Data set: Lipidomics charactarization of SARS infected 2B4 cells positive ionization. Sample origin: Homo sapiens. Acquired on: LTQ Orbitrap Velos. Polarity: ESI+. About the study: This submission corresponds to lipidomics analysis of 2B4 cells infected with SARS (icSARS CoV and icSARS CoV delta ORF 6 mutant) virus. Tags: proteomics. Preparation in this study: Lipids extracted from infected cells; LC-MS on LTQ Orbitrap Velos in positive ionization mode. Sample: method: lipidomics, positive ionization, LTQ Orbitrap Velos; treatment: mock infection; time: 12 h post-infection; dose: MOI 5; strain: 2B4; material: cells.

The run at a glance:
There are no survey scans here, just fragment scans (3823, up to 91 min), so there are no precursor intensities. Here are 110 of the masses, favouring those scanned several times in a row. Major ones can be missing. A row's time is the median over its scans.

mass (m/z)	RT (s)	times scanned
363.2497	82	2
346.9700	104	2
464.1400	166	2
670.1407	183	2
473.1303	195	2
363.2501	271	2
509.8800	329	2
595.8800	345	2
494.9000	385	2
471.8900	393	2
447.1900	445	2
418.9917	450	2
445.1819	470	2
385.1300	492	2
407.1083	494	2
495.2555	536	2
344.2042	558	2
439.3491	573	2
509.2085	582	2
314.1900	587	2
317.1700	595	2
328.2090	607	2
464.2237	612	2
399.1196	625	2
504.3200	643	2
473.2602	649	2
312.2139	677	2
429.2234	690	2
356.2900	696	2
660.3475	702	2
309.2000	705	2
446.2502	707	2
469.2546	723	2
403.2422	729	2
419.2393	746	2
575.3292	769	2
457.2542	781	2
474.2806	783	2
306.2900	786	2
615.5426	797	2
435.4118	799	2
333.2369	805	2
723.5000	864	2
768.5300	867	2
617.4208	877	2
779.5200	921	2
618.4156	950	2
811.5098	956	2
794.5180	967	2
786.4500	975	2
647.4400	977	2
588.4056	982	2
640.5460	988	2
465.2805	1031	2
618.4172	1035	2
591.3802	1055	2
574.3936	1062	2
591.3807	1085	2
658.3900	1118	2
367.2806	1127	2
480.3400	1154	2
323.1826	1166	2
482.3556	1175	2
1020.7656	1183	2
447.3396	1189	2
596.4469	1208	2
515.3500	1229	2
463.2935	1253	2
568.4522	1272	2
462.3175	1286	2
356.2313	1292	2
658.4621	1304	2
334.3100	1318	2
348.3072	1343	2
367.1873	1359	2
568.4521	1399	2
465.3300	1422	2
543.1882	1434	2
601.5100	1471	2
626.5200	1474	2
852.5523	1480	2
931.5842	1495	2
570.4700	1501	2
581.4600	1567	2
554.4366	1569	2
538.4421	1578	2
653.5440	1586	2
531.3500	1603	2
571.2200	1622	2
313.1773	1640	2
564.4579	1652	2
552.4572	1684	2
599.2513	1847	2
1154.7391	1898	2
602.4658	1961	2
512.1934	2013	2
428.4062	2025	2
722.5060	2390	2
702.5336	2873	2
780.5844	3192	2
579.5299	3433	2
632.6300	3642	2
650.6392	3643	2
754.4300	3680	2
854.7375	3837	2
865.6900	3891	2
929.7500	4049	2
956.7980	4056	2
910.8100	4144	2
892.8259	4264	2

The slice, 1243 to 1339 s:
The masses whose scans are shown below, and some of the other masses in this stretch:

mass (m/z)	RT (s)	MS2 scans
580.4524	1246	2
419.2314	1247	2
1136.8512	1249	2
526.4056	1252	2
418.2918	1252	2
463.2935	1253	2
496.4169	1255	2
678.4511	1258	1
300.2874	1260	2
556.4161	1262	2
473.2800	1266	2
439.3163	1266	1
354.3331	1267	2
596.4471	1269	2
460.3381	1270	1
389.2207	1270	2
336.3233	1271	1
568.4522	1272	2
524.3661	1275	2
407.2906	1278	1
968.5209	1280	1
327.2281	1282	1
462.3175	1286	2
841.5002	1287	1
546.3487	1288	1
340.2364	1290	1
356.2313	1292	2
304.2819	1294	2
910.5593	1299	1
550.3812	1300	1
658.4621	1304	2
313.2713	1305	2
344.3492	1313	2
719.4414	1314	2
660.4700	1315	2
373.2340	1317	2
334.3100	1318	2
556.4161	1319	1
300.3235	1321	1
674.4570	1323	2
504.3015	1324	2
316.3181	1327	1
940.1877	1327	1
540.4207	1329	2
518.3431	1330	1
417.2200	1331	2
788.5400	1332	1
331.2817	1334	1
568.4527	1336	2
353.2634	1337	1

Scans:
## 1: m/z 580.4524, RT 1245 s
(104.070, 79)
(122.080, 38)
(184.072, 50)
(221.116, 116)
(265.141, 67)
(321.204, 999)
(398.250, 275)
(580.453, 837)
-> The ion is best explained as C34H62NO6+.
Peak assignments: 221.116 = C13H17O3+; 265.141 = C15H21O4+; 321.204 = C19H29O4+; 398.250 = C21H36NO6+ loss of C13H26; 580.453 = precursor

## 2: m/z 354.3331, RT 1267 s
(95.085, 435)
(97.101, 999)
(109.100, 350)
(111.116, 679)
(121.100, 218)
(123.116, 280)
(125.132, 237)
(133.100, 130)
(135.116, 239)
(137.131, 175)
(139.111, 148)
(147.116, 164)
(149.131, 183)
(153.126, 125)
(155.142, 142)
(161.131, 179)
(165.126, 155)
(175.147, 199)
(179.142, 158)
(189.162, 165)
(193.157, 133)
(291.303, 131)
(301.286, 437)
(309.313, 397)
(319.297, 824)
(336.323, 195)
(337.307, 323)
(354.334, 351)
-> Ion C22H44NO2+, likely [M+H]+ of C22H43NO2; structure open. Estimated probability 0.71.
Peak assignments: 95.085 = C7H11+; 97.101 = C7H13+; 109.100 = C8H13+; 111.116 = C8H15+; 121.100 = C9H13+; 123.116 = C9H15+; 125.132 = C9H17+; 133.100 = C10H13+; 135.116 = C10H15+; 137.131 = C10H17+; 139.111 = C9H15O+; 147.116 = C11H15+; 149.131 = C11H17+; 153.126 = C10H17O+; 155.142 = C10H19O+ loss of C12H25NO; 161.131 = C12H17+; 165.126 = C11H17O+; 175.147 = C13H19+; 179.142 = C12H19O+; 189.162 = C14H21+; 193.157 = C13H21O+; 291.303 = C21H39+ loss of CH5NO2; 301.286 = C22H37+ loss of 2 H2O + NH3; 309.313 = C21H41O+ loss of CH3NO; 319.297 = C22H39O+ loss of H2O + NH3; 336.323 = C22H42NO+ loss of H2O; 337.307 = C22H41O2+ loss of NH3; 354.334 = precursor

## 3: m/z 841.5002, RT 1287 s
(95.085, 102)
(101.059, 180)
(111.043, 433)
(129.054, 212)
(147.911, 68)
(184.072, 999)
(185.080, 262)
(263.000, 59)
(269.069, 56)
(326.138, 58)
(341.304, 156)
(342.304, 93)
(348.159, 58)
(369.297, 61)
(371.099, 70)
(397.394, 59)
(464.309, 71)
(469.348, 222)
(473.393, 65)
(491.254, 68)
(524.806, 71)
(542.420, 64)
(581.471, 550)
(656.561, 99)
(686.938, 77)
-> Low-mass fragments fit 129.054 C6H9O3+, 111.043 C6H7O2+, 101.059 C5H9O2+, 95.085 C7H11+. Formula: undetermined. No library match.

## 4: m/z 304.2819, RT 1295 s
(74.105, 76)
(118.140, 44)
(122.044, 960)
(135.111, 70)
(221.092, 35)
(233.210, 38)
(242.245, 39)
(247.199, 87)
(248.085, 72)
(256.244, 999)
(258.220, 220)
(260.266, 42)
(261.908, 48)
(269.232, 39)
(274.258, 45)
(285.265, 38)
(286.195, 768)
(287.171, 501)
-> Composition C17H38NO3+; not identified further. A better scan would help confirm this. Much of the strong signal is not assigned to this ion.

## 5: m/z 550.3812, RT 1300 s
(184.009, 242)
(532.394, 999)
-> Best ion formula, uncertain: C28H57NO7P+. A better scan would help confirm this. Much of the strong signal is not assigned to this ion.

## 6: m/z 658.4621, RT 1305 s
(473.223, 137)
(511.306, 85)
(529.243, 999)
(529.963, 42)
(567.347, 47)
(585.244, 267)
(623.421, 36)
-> Composition C39H64NO7+; not identified further. A better scan would help confirm this. Much of the strong signal is not assigned to this ion.

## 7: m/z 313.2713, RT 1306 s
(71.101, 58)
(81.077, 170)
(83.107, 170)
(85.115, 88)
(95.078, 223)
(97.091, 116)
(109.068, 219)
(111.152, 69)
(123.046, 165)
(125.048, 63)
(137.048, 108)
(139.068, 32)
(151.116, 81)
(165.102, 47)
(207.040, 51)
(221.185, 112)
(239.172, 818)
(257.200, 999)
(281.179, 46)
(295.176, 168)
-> Composition C19H37O3+; not identified further. A better scan would help confirm this. Much of the strong signal is not assigned to this ion.

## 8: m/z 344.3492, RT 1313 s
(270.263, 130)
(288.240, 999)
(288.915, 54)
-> Best ion formula, uncertain: C21H46NO2+. A better scan would help confirm this. Much of the strong signal is not assigned to this ion.

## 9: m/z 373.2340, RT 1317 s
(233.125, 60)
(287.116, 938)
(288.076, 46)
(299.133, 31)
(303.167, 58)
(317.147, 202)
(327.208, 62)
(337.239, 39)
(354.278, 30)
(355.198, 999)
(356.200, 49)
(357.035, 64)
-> Composition C23H33O4+; not identified further. A better scan would help confirm this. Much of the strong signal is not assigned to this ion.

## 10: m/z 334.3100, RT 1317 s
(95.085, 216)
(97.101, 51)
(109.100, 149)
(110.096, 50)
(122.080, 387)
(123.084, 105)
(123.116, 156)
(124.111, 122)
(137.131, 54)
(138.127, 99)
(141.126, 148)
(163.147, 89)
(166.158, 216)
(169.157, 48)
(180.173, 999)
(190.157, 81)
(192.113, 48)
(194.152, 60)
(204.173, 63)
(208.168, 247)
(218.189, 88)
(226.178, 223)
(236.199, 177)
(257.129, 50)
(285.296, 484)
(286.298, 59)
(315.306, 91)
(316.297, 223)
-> Low-mass fragments fit 166.158 C11H20N+, 163.147 C12H19+, 141.126 C9H17O+, 138.127 C9H16N+, 137.131 C10H17+, 124.111 C8H14N+, 123.116 C9H15+, 122.080 C4H12NO3+, 110.096 C7H12N+, 109.100 C8H13+, 97.101 C7H13+, 95.085 C7H11+. Formula: undetermined. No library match.

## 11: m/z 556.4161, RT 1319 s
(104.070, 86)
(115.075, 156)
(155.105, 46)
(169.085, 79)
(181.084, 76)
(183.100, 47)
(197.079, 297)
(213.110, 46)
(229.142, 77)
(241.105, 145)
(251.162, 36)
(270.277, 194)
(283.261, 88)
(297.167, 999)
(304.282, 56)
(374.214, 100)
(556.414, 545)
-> Best ion formula, uncertain: C31H58NO7+. Estimated probability 0.64.
Peak assignments: 104.070 = C4H10NO2+; 115.075 = C6H11O2+; 155.105 = C9H15O2+; 169.085 = C9H13O3+; 181.084 = C10H13O3+; 183.100 = C10H15O3+; 197.079 = C10H13O4+; 213.110 = C11H17O4+; 229.142 = C12H21O4+; 241.105 = C12H17O5+; 270.277 = C17H36NO+; 283.261 = C18H35O2+; 297.167 = C16H25O5+; 304.282 = C17H38NO3+; 374.214 = C18H32NO7+ loss of C13H26; 556.414 = precursor

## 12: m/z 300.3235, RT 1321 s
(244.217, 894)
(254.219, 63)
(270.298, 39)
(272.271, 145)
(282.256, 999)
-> Composition C19H42NO+; not identified further. A better scan would help confirm this. Much of the strong signal is not assigned to this ion.

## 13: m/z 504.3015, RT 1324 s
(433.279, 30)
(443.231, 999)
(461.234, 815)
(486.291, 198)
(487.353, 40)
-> Best ion formula, uncertain: C23H48NNaO7P+. A better scan would help confirm this. Much of the strong signal is not assigned to this ion.

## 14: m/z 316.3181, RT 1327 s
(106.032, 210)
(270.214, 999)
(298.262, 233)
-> Composition C19H42NO2+; not identified further.

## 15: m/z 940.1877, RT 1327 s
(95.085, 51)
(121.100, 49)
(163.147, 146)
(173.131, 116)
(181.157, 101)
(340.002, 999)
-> Low-mass fragments fit 173.131 C13H17+, 163.147 C12H19+, 95.085 C7H11+. Formula: undetermined. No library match.

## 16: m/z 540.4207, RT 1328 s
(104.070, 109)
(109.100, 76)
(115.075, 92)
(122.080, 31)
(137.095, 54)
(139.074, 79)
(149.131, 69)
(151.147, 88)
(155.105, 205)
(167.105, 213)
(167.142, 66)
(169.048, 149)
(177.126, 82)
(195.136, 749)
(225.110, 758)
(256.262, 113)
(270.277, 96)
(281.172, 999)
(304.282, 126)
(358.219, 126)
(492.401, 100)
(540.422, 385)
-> Best ion formula, uncertain: C31H58NO6+. Estimated probability 0.88.
Peak assignments: 104.070 = C4H10NO2+; 109.100 = C8H13+; 115.075 = C6H11O2+; 137.095 = C9H13O+; 139.074 = C8H11O2+; 149.131 = C11H17+; 151.147 = C11H19+; 155.105 = C9H15O2+; 167.105 = C10H15O2+; 167.142 = C11H19O+; 169.048 = C8H9O4+; 177.126 = C12H17O+; 195.136 = C12H19O2+; 225.110 = C12H17O4+; 256.262 = C16H34NO+; 270.277 = C17H36NO+; 281.172 = C16H25O4+; 304.282 = C17H38NO3+; 358.219 = C18H32NO6+ loss of C13H26; 492.401 = C30H54NO4+ loss of CH4O2; 540.422 = precursor

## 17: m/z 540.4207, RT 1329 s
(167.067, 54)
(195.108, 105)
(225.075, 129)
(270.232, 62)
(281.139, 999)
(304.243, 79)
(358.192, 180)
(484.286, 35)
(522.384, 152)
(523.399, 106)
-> Best ion formula, uncertain: C31H58NO6+. A better scan would help confirm this.

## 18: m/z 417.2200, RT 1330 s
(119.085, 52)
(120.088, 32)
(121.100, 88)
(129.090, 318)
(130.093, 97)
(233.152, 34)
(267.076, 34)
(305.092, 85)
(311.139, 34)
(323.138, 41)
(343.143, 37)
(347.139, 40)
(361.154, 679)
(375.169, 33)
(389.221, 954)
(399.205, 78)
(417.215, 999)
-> Low-mass fragments fit 129.090 C7H13O2+, 121.100 C9H13+, 119.085 C9H11+. Formula: undetermined. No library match.

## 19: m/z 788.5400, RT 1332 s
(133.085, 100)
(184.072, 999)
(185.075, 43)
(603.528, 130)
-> Ion C42H79NO10P+, likely [M+H]+ of C42H78NO10P; structure open. Estimated probability 0.96.
Peak assignments: 184.072 = C5H15NO4P+; 603.528 = C39H71O4+ loss of C3H8NO6P

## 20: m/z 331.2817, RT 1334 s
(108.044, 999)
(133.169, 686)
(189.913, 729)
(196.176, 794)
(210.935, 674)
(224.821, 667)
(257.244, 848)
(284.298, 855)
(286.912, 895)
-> Composition C19H39O4+; not identified further. A better scan would help confirm this.

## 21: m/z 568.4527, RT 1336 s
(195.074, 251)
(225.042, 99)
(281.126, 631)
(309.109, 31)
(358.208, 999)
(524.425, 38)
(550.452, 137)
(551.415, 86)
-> Best ion formula, uncertain: C33H62NO6+. A better scan would help confirm this.

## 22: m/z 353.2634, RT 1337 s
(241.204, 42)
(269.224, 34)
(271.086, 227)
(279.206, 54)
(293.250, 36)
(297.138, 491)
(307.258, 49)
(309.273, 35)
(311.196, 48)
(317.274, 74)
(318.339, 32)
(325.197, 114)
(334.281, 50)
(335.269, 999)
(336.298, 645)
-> Best ion formula, uncertain: C19H38NaO4+. Another ion of the same compound would help confirm this. Much of the strong signal is not assigned to this ion.

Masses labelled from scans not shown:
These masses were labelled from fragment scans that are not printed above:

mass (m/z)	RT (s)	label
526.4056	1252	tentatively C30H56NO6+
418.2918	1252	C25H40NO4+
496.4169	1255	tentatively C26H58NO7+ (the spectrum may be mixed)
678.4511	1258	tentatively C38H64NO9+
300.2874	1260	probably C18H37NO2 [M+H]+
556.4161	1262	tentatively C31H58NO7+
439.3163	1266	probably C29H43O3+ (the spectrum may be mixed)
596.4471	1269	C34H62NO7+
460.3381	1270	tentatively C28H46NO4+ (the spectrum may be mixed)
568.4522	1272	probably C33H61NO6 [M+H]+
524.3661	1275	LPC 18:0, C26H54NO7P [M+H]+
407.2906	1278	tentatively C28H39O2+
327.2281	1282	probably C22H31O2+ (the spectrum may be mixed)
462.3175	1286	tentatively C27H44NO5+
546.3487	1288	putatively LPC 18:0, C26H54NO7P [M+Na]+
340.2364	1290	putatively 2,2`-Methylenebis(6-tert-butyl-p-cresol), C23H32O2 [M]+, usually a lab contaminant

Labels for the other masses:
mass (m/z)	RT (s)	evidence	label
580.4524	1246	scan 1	C34H62NO6+
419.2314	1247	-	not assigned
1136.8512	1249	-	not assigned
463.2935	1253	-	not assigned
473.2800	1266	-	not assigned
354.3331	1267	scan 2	probably C22H43NO2 [M+H]+
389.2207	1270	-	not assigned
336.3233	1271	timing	probably [M+H-H2O]+ of the molecule that gives 354.3331 (C22H43NO2)
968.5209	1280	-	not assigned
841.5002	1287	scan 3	not assigned
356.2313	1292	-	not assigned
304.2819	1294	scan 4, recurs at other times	probably C17H38NO3+ (the spectrum may be mixed) (perhaps background, or a peak's tail)
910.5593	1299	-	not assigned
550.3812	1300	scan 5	tentatively C28H57NO7P+ (the spectrum may be mixed)
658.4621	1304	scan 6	probably C39H64NO7+ (the spectrum may be mixed)
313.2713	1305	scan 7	probably C19H37O3+ (the spectrum may be mixed)
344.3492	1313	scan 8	tentatively C21H46NO2+ (the spectrum may be mixed)
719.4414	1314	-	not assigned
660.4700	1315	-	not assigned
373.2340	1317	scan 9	probably C23H33O4+ (the spectrum may be mixed)
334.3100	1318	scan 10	not assigned
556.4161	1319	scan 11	tentatively C31H58NO7+
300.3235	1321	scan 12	probably C19H42NO+ (the spectrum may be mixed)
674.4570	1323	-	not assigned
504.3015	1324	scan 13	tentatively C23H48NNaO7P+ (the spectrum may be mixed)
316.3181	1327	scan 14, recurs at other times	probably C19H42NO2+ (perhaps background, or a peak's tail)
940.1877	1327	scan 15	not assigned
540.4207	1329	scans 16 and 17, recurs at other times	tentatively C31H58NO6+ (perhaps background, or a peak's tail)
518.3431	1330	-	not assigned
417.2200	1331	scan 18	not assigned
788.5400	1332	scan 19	probably C42H78NO10P [M+H]+
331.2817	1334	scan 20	probably C19H39O4+
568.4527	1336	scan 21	tentatively C33H62NO6+
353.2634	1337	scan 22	tentatively C19H38NaO4+ (the spectrum may be mixed)

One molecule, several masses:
- At 1267 s, 2 masses probably come from one molecule, C22H43NO2: 354.3331 [M+H]+ and 336.3233 [M+H-H2O]+.